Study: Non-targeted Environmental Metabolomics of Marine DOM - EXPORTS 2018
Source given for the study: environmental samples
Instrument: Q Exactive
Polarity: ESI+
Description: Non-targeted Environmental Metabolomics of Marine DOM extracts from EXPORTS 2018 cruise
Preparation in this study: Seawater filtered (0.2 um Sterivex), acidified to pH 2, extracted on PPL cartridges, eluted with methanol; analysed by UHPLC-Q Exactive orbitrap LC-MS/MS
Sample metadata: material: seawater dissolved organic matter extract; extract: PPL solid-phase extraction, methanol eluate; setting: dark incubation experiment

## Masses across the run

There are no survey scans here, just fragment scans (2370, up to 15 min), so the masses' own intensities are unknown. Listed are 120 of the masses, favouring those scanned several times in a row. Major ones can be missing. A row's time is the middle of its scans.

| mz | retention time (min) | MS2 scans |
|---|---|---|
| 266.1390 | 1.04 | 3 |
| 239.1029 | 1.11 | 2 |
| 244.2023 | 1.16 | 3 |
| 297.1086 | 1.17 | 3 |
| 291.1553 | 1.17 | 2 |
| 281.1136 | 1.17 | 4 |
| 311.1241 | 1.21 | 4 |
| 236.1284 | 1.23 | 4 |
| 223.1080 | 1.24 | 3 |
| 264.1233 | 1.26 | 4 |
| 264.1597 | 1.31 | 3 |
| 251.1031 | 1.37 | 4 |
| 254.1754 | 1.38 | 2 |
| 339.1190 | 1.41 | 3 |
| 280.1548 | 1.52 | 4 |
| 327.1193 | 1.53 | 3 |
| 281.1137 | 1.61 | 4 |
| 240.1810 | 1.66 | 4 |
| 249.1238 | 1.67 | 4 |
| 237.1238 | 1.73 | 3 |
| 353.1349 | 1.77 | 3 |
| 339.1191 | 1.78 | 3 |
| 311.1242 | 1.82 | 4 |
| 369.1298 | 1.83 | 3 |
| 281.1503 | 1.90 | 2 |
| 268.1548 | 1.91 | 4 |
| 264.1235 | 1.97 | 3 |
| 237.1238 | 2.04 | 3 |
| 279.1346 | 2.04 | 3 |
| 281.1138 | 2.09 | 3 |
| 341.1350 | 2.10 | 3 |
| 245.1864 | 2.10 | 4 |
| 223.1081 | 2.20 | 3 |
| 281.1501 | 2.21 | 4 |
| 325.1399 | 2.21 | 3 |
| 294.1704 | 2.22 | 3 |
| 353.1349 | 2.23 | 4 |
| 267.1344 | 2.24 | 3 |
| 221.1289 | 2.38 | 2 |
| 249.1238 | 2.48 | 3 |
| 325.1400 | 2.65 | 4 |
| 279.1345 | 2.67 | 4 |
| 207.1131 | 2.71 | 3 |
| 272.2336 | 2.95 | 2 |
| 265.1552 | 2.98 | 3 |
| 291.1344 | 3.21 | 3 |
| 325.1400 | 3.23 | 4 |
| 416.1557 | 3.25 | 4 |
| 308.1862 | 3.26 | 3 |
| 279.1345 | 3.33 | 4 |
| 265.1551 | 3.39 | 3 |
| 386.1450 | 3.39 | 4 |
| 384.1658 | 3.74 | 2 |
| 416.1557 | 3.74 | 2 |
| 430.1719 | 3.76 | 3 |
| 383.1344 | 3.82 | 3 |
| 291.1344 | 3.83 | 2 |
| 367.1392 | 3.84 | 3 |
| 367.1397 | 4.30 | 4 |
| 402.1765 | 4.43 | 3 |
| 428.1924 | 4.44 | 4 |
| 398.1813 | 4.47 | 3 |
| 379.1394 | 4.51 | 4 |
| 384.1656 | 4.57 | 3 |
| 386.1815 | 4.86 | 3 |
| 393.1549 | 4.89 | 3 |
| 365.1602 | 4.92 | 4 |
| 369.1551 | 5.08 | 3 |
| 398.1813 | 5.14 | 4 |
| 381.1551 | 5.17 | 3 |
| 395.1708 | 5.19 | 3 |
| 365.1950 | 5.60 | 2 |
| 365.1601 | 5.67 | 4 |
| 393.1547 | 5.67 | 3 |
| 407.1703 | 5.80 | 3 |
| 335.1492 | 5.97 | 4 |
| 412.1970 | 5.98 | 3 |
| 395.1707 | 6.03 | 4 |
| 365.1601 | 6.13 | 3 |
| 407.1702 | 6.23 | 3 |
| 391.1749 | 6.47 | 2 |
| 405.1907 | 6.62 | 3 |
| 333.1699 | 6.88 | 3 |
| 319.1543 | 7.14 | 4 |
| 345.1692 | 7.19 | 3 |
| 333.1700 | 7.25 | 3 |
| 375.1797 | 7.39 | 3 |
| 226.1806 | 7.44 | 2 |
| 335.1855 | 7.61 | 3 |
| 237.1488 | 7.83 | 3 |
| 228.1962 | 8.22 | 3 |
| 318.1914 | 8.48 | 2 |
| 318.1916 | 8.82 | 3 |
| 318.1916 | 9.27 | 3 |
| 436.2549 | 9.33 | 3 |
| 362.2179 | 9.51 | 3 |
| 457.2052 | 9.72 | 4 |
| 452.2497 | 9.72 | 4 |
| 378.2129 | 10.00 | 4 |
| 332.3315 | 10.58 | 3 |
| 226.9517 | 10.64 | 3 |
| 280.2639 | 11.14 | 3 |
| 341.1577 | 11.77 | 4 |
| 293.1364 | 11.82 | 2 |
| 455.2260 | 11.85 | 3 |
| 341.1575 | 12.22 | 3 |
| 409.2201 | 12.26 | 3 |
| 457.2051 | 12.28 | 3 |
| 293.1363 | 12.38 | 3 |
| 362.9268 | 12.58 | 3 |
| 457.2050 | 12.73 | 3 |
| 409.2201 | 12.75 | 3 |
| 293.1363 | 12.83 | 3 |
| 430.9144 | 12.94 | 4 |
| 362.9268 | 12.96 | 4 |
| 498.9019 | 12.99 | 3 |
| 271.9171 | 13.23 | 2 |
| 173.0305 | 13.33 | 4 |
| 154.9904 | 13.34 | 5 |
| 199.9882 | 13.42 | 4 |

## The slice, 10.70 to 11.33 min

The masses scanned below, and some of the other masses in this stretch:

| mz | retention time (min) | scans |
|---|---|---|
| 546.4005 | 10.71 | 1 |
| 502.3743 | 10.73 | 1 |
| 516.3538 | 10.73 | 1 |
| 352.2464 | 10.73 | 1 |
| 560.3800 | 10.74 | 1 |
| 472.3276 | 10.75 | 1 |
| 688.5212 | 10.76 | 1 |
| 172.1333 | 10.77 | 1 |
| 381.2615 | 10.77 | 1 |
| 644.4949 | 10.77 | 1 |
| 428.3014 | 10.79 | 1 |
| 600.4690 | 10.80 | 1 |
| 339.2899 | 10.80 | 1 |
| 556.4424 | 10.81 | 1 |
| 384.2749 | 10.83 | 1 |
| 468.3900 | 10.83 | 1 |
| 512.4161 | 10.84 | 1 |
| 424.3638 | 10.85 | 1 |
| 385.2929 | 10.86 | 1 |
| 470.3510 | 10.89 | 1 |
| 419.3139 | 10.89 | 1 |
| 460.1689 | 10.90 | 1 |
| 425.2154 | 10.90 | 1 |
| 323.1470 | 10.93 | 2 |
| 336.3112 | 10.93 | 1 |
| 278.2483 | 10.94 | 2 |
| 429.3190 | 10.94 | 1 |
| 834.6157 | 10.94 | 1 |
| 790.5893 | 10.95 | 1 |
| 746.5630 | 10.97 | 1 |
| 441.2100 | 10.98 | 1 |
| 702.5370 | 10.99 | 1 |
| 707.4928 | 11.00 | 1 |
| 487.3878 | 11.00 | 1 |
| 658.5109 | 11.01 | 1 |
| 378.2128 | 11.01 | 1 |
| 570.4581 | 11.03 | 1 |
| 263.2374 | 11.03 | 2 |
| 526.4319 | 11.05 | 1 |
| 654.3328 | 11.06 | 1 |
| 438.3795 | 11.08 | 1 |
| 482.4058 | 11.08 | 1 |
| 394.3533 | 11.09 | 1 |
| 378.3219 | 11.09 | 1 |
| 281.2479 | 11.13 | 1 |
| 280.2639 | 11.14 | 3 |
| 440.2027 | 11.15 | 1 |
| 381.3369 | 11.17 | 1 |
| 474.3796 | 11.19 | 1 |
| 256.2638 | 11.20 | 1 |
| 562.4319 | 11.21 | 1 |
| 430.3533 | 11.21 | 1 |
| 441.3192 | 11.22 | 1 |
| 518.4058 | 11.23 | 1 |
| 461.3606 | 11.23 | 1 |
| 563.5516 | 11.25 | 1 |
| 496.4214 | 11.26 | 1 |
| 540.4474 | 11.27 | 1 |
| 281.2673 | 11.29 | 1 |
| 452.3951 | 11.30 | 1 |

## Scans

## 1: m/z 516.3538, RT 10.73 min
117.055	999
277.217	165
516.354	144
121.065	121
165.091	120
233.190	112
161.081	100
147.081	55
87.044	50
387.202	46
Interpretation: Assigned ions: 277.217 C18H29O2+, 165.091 C10H13O2+, 121.065 C8H9O+, 117.055 C5H9O3+. Ion C27H50NO8+, likely [M+NH4]+ of C27H46O8; structure open. Likely class: Benzene and substituted derivatives.
Chance of each structure for C27H46O8 [M+NH4]+:
  COC(=O)COCCOCCOCCOCCOCCOc1ccc(C(C)(C)CC(C)(C)C)cc1 (in silico) (23%)
  something else (77%)

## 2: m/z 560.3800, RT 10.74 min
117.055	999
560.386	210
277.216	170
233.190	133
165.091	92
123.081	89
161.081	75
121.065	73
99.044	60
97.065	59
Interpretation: Fragments: 277.216 C18H29O2+, 233.190 C16H25O+, 117.055 C5H9O3+. Ion C29H54NO9+, likely [M+NH4]+ of C29H50O9; structure open.
Chance of each structure for C29H50O9 [M+NH4]+:
  COC(=O)COCCOCCOCCOCCOCCOCCOc1ccc(C(C)(C)CC(C)(C)C)cc1 (in silico) (22%)
  CCCCCCCCc1ccc(OCCOCCOCCOCCOCCOCCOCC(=O)OC)cc1 (4%)
  something else (74%)

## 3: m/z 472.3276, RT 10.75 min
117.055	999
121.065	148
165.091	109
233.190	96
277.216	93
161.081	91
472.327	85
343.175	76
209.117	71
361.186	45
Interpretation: Assigned product ions: 233.190 C16H25O+, 165.091 C10H13O2+, 121.065 C8H9O+, 117.055 C5H9O3+. The ion is C25H46NO7+. Likely class: Benzene and substituted derivatives.

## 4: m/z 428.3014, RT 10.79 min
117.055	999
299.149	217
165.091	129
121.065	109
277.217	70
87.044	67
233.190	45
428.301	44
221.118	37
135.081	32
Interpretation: Peaks explained: 299.149 C15H23O6+, 165.091 C10H13O2+, 117.055 C5H9O3+. Ion C23H42NO6+, likely [M+NH4]+ of C23H38O6; structure open. Likely class: Benzene and substituted derivatives.
Chance of each structure for C23H38O6 [M+NH4]+:
  COC(=O)COCCOCCOCCOc1ccc(C(C)(C)CC(C)(C)C)cc1 (in silico) (20%)
  CCCCCCCCc1ccc(OCCOCCOCCOCC(=O)OC)cc1 (4%)
  something else (76%)

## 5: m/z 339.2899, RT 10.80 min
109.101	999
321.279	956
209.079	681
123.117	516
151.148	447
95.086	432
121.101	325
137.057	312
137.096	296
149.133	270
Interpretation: Fragment formulas: 321.279 C21H37O2+, 151.148 C11H19+, 123.117 C9H15+, 109.101 C8H13+. The ion is C21H39O3+.

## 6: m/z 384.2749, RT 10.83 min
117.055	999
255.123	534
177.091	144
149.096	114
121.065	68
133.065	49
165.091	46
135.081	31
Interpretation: Peaks explained: 255.123 C13H19O5+, 177.091 C11H13O2+, 149.096 C10H13O+, 117.055 C5H9O3+. Ion C21H38NO5+, likely [M+NH4]+ of C21H34O5; structure open.
Chance of each structure for C21H34O5 [M+NH4]+:
  COC(=O)COCCOCCOc1ccc(C(C)(C)CC(C)(C)C)cc1 (in silico) (17%)
  something else (83%)

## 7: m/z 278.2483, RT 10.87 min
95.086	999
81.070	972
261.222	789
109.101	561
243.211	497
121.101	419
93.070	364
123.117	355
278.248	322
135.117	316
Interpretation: Fragment formulas: 261.222 C18H29O+, 243.211 C18H27+, 121.101 C9H13+, 109.101 C8H13+, 95.086 C7H11+, 81.070 C6H9+. The ion is C18H32NO+.

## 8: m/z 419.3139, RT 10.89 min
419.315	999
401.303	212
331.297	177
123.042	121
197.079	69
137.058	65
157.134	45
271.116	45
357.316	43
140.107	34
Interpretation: Ion C24H44NaO4+, likely [M+Na]+ of C24H44O4; structure open.

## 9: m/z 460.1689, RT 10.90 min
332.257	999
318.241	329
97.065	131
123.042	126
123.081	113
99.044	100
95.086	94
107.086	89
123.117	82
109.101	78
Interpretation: By mass alone: 123.117 C9H15+, 107.086 C8H11+, 99.044 C5H7O2+, 97.065 C6H9O+, 95.086 C7H11+.

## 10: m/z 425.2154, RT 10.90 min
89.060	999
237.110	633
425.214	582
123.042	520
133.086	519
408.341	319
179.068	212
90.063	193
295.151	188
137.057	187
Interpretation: Ion C20H34NaO8+, likely [M+Na]+ of C20H34O8; structure open.

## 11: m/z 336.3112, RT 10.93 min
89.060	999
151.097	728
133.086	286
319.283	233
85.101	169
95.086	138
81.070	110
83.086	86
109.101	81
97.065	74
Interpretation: Assigned product ions: 151.097 C6H15O4+, 95.086 C7H11+, 85.101 C6H13+, 81.070 C6H9+. Tentatively Triethylene Glycol Monododecyl Ether, CCCCCCCCCCCCOCCOCCOCCO or a related isomer (C18H38O4, [M+NH4]+).

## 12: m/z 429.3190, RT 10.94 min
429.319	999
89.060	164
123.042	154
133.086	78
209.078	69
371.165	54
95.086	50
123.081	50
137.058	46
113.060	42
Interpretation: Tentatively Laureth-5, CCCCCCCCCCCCOCCOCCOCCOCCOCCO or a related isomer (C22H46O6, [M+Na]+). Another ion of the same compound would help confirm this.

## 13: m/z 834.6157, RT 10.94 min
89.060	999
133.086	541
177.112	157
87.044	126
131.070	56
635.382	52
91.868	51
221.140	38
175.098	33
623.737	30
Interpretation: Tentatively CCCCCCCCCCCCCOCCOCCOCCOCCOCCOCCOCCOCCOCCOCCOCCOCCOCCOCCO or a related isomer (C41H84O15, [M+NH4]+).

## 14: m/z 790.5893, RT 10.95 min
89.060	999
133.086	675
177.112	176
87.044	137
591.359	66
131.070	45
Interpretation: Peaks explained: 177.112 C8H17O4+, 133.086 C6H13O3+, 89.060 C4H9O2+, 87.044 C4H7O2+. Ion C39H84NO14+, likely [M+NH4]+ of C39H80O14; structure open. Likely class: Organooxygen compounds.

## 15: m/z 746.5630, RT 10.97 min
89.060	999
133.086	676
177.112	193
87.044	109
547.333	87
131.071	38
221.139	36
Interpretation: Assigned ions: 547.333 C24H51O13+, 177.112 C8H17O4+, 133.086 C6H13O3+, 89.060 C4H9O2+, 87.044 C4H7O2+. Ion formula probably C37H80NO13+. Likely class: Organooxygen compounds.
Chance of each structure for C37H76O13 [M+NH4]+:
  CCCCCCCCCCCCCOCCOCCOCCOCCOCCOCCOCCOCCOCCOCCOCCOCCO (16%)
  CCCCCCCCCCCC(C)OCCOCCOCCOCCOCCOCCOCCOCCOCCOCCOCCOCCO (in silico) (6%)
  something else (78%)

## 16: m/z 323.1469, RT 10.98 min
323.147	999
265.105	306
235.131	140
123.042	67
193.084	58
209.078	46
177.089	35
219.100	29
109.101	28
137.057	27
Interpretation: Assigned product ions: 265.105 C12H18NaO5+, 235.131 C12H20NaO3+, 123.042 C5H8NaO2+. Ion C15H24NaO6+, likely [M+Na]+ of C15H24O6; structure open.

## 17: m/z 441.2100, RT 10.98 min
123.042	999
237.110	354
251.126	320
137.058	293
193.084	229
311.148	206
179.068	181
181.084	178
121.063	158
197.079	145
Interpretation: Assigned product ions: 311.148 C14H24NaO6+, 251.126 C12H20NaO4+, 237.110 C11H18NaO4+, 193.084 C9H14NaO3+, 137.058 C6H10NaO2+, 123.042 C5H8NaO2+. Ion C20H34NaO9+, likely [M+Na]+ of C20H34O9; structure open.

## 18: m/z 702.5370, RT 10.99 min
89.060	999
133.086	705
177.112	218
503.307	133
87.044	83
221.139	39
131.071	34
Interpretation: Fragment formulas: 177.112 C8H17O4+, 133.086 C6H13O3+, 89.060 C4H9O2+. Ion formula probably C35H76NO12+.
Chance of each structure for C35H72O12 [M+NH4]+:
  CCCCCCCCCCCCCOCCOCCOCCOCCOCCOCCOCCOCCOCCOCCOCCO (41%)
  something else (59%)

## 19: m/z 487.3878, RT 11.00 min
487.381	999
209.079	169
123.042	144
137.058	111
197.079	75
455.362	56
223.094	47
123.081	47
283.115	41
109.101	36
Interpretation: Precursor loses CH4O to 455.362. By mass alone: 109.101 C8H13+.

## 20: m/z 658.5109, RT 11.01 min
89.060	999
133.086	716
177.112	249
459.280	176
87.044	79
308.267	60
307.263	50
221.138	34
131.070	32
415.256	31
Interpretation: Fragment formulas: 177.112 C8H17O4+, 133.086 C6H13O3+, 89.060 C4H9O2+. Ion C33H72NO11+, likely [M+NH4]+ of C33H68O11; structure open. Likely class: Organooxygen compounds.
Chance of each structure for C33H68O11 [M+NH4]+:
  C13-Alcohol-10-ethoxylate, CCCCCCCCCCCCCOCCOCCOCCOCCOCCOCCOCCOCCOCCOCCO (23%)
  CCCCCCCCCCCC(C)OCCOCCOCCOCCOCCOCCOCCOCCOCCOCCO (20%)
  CC(C)CCCCCCCCCCOCCOCCOCCOCCOCCOCCOCCOCCOCCOCCO (5%)
  something else (52%)

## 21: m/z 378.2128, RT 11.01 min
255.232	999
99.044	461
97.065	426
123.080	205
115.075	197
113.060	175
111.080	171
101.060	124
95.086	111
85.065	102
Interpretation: Fragment formulas: 115.075 C6H11O2+, 113.060 C6H9O2+, 111.080 C7H11O+, 101.060 C5H9O2+, 99.044 C5H7O2+, 97.065 C6H9O+. Ion C17H32NO8+, likely [M+NH4]+ of C17H28O8; structure open.
Chance of each structure for C17H28O8 [M+NH4]+:
  C(OCC(COCC1CO1)(COCC1CO1)COCC1CO1)C1CO1 (18%)
  something else (82%)

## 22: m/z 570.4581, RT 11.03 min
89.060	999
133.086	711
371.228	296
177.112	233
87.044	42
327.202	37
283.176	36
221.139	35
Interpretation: Peaks explained: 371.228 C16H35O9+, 177.112 C8H17O4+, 133.086 C6H13O3+, 89.060 C4H9O2+, 87.044 C4H7O2+. Ion C29H64NO9+, likely [M+NH4]+ of C29H60O9; structure open.
Chance of each structure for C29H60O9 [M+NH4]+:
  CCCCCCCCCCCC(C)OCCOCCOCCOCCOCCOCCOCCOCCO (26%)
  CCCCCCCCCCCCCOCCOCCOCCOCCOCCOCCOCCOCCO (14%)
  CCCCCCCCCCC(CC)OCCOCCOCCOCCOCCOCCOCCOCCO (in silico) (4%)
  CCCCCCC(CCCCCC)OCCOCCOCCOCCOCCOCCOCCOCCO (in silico) (3%)
  something else (53%)

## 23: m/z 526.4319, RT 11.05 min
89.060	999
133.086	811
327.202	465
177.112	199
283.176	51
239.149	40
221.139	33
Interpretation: Assigned product ions: 327.202 C14H31O8+, 283.176 C12H27O7+. Ion C27H60NO8+, likely [M+NH4]+ of C27H56O8; structure open.
Chance of each structure for C27H56O8 [M+NH4]+:
  CCCCCCCCCCCCCOCCOCCOCCOCCOCCOCCOCCO (19%)
  CCCCCCCCCCCC(C)OCCOCCOCCOCCOCCOCCOCCO (in silico) (10%)
  something else (71%)

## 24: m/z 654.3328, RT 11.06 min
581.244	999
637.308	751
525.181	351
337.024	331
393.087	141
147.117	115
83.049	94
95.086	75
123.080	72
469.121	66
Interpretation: Assigned ions: 637.308 C33H51O8P2+, 581.244 C29H43O8P2+, 525.181 C25H35O8P2+, 393.087 C15H23O8P2+, 337.024 C11H15O8P2+, 147.117 C11H15+. Tentatively CC(C)(C)c1ccc(OP2(=O)OCC3(CO2)COP(=O)(Oc2ccc(C(C)(C)C)cc2C(C)(C)C)OC3)c(C(C)(C)C)c1 (C33H50O8P2, [M+NH4]+).
Chance of each structure for C33H50O8P2 [M+NH4]+:
  CC(C)(C)c1ccc(OP2(=O)OCC3(CO2)COP(=O)(Oc2ccc(C(C)(C)C)cc2C(C)(C)C)OC3)c(C(C)(C)C)c1 (65%)
  something else (35%)

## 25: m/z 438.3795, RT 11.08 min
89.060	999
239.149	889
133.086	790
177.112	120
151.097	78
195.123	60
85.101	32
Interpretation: Peaks explained: 239.149 C10H23O6+, 195.123 C8H19O5+, 151.097 C6H15O4+. Ion C23H52NO6+, likely [M+NH4]+ of C23H48O6; structure open.
Chance of each structure for C23H48O6 [M+NH4]+:
  2-[2-[2-[2-(2-tridecoxyethoxy)ethoxy]ethoxy]ethoxy]ethanol, CCCCCCCCCCCCCOCCOCCOCCOCCOCCO (22%)
  CCCCCCCCCCCC(C)OCCOCCOCCOCCOCCO (in silico) (5%)
  something else (73%)

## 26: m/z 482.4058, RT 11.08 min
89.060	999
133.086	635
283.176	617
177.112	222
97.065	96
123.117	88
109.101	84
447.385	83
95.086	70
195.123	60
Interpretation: Fragments: 283.176 C12H27O7+, 97.065 C6H9O+. Ion C25H56NO7+, likely [M+NH4]+ of C25H52O7; structure open.
Chance of each structure for C25H52O7 [M+NH4]+:
  CCCCCCCCCCCCCOCCOCCOCCOCCOCCOCCO (28%)
  CCCCCCCCCCCC(C)OCCOCCOCCOCCOCCOCCO (in silico) (6%)
  something else (66%)

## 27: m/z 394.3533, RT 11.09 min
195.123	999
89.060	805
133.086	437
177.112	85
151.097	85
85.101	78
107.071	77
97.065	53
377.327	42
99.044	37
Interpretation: Assigned ions: 195.123 C8H19O5+, 151.097 C6H15O4+, 85.101 C6H13+. Ion C21H48NO5+, likely [M+NH4]+ of C21H44O5; structure open. Likely class: Organooxygen compounds.
Chance of each structure for C21H44O5 [M+NH4]+:
  2-[2-[2-(2-tridecoxyethoxy)ethoxy]ethoxy]ethanol, CCCCCCCCCCCCCOCCOCCOCCOCCO (13%)
  2-[2-[2-(2-tridecan-7-yloxyethoxy)ethoxy]ethoxy]ethanol, CCCCCCC(CCCCCC)OCCOCCOCCOCCO (6%)
  CCCCCCCCCCCC(C)OCCOCCOCCOCCO (in silico) (4%)
  something else (77%)

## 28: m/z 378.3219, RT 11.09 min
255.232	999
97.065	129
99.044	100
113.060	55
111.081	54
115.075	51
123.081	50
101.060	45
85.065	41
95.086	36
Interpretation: Ranked ion formulas (unconfirmed): C20H44NO5+, score 0.40. By mass alone: 115.075 C6H11O2+, 113.060 C6H9O2+, 111.081 C7H11O+, 99.044 C5H7O2+, 97.065 C6H9O+.

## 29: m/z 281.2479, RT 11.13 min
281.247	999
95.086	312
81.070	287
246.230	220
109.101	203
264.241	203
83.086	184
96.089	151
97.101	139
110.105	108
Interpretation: Peaks explained: 109.101 C8H13+, 95.086 C7H11+, 83.086 C6H11+, 81.070 C6H9+. The ion is C18H33O2+.

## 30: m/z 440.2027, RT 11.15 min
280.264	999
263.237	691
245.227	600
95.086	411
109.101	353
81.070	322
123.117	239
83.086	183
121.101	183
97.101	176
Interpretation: Ranked ion formulas (unconfirmed): C22H35NO4PS+, score 0.08. By mass alone: 123.117 C9H15+, 109.101 C8H13+, 95.086 C7H11+, 83.086 C6H11+, 81.070 C6H9+.

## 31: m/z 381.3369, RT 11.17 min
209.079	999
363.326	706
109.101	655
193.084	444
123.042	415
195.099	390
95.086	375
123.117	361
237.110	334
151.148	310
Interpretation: Peaks explained: 363.326 C24H43O2+, 109.101 C8H13+, 95.086 C7H11+. The ion is C24H45O3+.

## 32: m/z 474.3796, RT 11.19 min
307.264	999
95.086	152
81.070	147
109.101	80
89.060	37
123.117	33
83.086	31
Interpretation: Assigned product ions: 109.101 C8H13+, 95.086 C7H11+, 81.070 C6H9+. Ion C26H52NO6+, likely [M+NH4]+ of C26H48O6; structure open. Much of the strong signal is not assigned to this ion.

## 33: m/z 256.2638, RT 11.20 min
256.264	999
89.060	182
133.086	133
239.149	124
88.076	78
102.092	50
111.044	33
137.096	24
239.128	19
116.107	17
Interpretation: Ion formula probably C16H34NO+. This spectrum alone may not be enough to confirm it.

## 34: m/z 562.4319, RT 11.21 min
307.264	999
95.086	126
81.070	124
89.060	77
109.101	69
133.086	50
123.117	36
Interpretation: Assigned ions: 307.264 C20H35O2+, 109.101 C8H13+, 95.086 C7H11+, 81.070 C6H9+. Tentatively CCCCCC=CCC=CCCCCCCCC(=O)OCCOCCOCCOCCOCCOCCO or a related isomer (C30H56O8, [M+NH4]+).

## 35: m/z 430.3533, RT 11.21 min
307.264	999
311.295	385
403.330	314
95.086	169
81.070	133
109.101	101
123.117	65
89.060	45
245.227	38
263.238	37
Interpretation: Fragments: 311.295 C20H39O2+, 109.101 C8H13+, 95.086 C7H11+, 81.070 C6H9+. The ion is C24H48NO5+.

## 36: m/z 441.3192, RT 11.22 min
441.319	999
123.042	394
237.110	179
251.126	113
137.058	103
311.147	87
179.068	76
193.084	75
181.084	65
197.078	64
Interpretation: Assigned product ions: 181.084 C8H14NaO3+, 137.058 C6H10NaO2+, 123.042 C5H8NaO2+. Ion formula probably C23H46NaO6+.

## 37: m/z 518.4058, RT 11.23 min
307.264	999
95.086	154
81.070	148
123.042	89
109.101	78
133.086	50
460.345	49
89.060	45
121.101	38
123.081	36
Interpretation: Fragment formulas: 109.101 C8H13+, 95.086 C7H11+, 81.070 C6H9+. Ion C28H56NO7+, likely [M+NH4]+ of C28H52O7; structure open. Much of the strong signal is not assigned to this ion.

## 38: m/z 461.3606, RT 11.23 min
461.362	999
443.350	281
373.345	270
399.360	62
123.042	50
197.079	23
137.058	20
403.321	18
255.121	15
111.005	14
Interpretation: Assigned ions: 443.350 C27H48NaO3+, 399.360 C26H48NaO+, 373.345 C24H46NaO+, 197.079 C8H14NaO4+, 137.058 C6H10NaO2+, 123.042 C5H8NaO2+. Ion formula probably C27H50NaO4+.

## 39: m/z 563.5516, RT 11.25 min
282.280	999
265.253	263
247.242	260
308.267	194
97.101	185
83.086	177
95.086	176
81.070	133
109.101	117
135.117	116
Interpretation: Fragments: 282.280 C18H36NO+, 265.253 C18H33O+, 247.242 C18H31+. The ion is C36H71N2O2+.

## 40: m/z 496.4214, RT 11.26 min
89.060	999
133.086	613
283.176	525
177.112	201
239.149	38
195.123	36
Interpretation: Ion C26H58NO7+, likely [M+NH4]+ of C26H54O7; structure open. Likely class: Organooxygen compounds.

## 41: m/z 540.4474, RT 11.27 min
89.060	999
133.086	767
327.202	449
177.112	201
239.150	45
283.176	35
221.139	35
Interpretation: Assigned product ions: 327.202 C14H31O8+, 239.150 C10H23O6+. Tentatively CCCCCCCCCCCCCCOCCOCCOCCOCCOCCOCCOCCO or a related isomer (C28H58O8, [M+NH4]+).

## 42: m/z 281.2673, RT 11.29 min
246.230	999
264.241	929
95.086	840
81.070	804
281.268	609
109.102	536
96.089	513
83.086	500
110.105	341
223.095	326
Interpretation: The ion is C18H34NO+. The selected precursor is its M+1 isotope peak.

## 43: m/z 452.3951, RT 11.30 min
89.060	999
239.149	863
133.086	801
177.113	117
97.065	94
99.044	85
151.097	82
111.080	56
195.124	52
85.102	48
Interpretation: Peaks explained: 239.149 C10H23O6+, 195.124 C8H19O5+, 151.097 C6H15O4+, 111.080 C7H11O+, 99.044 C5H7O2+, 97.065 C6H9O+. Likely CCCCCCCCCCCCCCOCCOCCOCCOCCOCCO or a close isomer (C24H50O6, [M+NH4]+). Likely class: Organooxygen compounds.

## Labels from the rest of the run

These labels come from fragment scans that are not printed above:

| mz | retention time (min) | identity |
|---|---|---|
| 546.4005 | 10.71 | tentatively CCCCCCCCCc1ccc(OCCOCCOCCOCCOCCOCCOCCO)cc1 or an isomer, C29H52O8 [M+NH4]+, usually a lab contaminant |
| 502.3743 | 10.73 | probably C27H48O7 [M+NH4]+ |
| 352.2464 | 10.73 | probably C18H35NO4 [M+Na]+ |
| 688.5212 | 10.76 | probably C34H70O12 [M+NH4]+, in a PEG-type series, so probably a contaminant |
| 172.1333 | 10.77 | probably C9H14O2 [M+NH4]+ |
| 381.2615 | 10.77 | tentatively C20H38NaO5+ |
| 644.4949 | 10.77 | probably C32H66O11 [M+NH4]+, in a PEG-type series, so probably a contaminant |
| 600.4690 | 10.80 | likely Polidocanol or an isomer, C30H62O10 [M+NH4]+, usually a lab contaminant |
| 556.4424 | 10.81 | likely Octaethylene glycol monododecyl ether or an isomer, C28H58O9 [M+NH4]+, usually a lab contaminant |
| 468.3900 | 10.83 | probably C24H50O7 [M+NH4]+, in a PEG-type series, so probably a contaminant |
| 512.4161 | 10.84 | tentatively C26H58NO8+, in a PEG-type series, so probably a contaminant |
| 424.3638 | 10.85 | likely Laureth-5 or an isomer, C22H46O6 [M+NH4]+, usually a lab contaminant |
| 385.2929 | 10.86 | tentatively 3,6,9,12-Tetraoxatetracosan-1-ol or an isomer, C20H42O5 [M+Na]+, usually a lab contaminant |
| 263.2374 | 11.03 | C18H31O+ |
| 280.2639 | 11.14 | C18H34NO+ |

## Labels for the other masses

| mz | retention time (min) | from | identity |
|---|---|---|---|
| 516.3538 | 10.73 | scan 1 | probably C27H46O8 [M+NH4]+, in a PEG-type series, so probably a contaminant |
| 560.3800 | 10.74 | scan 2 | probably C29H50O9 [M+NH4]+, in a PEG-type series, so probably a contaminant |
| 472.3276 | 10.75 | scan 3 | C25H46NO7+, in a PEG-type series, so probably a contaminant |
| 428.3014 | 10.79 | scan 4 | probably C23H38O6 [M+NH4]+, in a PEG-type series, so probably a contaminant |
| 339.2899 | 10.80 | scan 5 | C21H39O3+ |
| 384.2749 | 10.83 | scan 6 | probably C21H34O5 [M+NH4]+, in a PEG-type series, so probably a contaminant |
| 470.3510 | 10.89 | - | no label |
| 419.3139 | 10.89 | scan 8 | probably C24H44O4 [M+Na]+ |
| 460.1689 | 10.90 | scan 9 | no label |
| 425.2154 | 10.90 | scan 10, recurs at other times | probably C20H34O8 [M+Na]+ (perhaps background, or a peak's tail) |
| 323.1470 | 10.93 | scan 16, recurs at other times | probably C15H24O6 [M+Na]+ (perhaps background, or a peak's tail) |
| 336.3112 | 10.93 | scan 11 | tentatively Triethylene Glycol Monododecyl Ether or an isomer, C18H38O4 [M+NH4]+, usually a lab contaminant |
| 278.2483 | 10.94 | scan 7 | C18H32NO+ |
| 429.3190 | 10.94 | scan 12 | tentatively Laureth-5 or an isomer, C22H46O6 [M+Na]+, usually a lab contaminant |
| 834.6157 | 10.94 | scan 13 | tentatively CCCCCCCCCCCCCOCCOCCOCCOCCOCCOCCOCCOCCOCCOCCOCCOCCOCCOCCO or an isomer, C41H84O15 [M+NH4]+, usually a lab contaminant |
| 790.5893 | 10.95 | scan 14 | probably C39H80O14 [M+NH4]+ |
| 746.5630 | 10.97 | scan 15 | tentatively C37H80NO13+ |
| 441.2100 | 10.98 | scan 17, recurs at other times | probably C20H34O9 [M+Na]+ (perhaps background, or a peak's tail) |
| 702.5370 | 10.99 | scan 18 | tentatively C35H76NO12+ |
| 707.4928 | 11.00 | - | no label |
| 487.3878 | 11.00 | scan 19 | no label |
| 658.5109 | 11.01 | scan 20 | probably C33H68O11 [M+NH4]+ |
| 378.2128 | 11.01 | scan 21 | probably C17H28O8 [M+NH4]+ |
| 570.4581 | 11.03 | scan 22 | probably C29H60O9 [M+NH4]+, in a PEG-type series, so probably a contaminant |
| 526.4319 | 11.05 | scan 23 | probably C27H56O8 [M+NH4]+, in a PEG-type series, so probably a contaminant |
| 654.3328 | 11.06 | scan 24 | tentatively CC(C)(C)c1ccc(OP2(=O)OCC3(CO2)COP(=O)(Oc2ccc(C(C)(C)C)cc2C(C)(C)C)OC3)c(C(C)(C)C)c1, C33H50O8P2 [M+NH4]+, usually a lab contaminant |
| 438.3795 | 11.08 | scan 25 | probably C23H48O6 [M+NH4]+, in a PEG-type series, so probably a contaminant |
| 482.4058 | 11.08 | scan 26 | probably C25H52O7 [M+NH4]+, in a PEG-type series, so probably a contaminant |
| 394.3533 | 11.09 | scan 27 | probably C21H44O5 [M+NH4]+, in a PEG-type series, so probably a contaminant |
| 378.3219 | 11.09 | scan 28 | no label |
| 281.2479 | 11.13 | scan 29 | C18H33O2+ |
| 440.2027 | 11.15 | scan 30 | no label |
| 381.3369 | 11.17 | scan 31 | C24H45O3+ |
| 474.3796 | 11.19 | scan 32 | probably C26H48O6 [M+NH4]+ (the spectrum may be mixed) |
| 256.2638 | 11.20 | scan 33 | tentatively C16H34NO+ |
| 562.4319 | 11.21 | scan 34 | tentatively CCCCCC=CCC=CCCCCCCCC(=O)OCCOCCOCCOCCOCCOCCO or an isomer, C30H56O8 [M+NH4]+, usually a lab contaminant |
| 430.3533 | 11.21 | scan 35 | C24H48NO5+ |
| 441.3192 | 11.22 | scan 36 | tentatively C23H46NaO6+ |
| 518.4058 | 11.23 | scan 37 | probably C28H52O7 [M+NH4]+ (the spectrum may be mixed) |
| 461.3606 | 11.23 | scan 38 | tentatively C27H50NaO4+ |
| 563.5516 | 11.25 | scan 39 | C36H71N2O2+ |
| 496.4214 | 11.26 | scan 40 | probably C26H54O7 [M+NH4]+ |
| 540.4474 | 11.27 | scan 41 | tentatively CCCCCCCCCCCCCCOCCOCCOCCOCCOCCOCCOCCO or an isomer, C28H58O8 [M+NH4]+, usually a lab contaminant |
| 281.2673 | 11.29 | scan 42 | perhaps an isotope peak of C18H34NO+ |
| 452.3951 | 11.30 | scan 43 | likely CCCCCCCCCCCCCCOCCOCCOCCOCCOCCO or an isomer, C24H50O6 [M+NH4]+, usually a lab contaminant |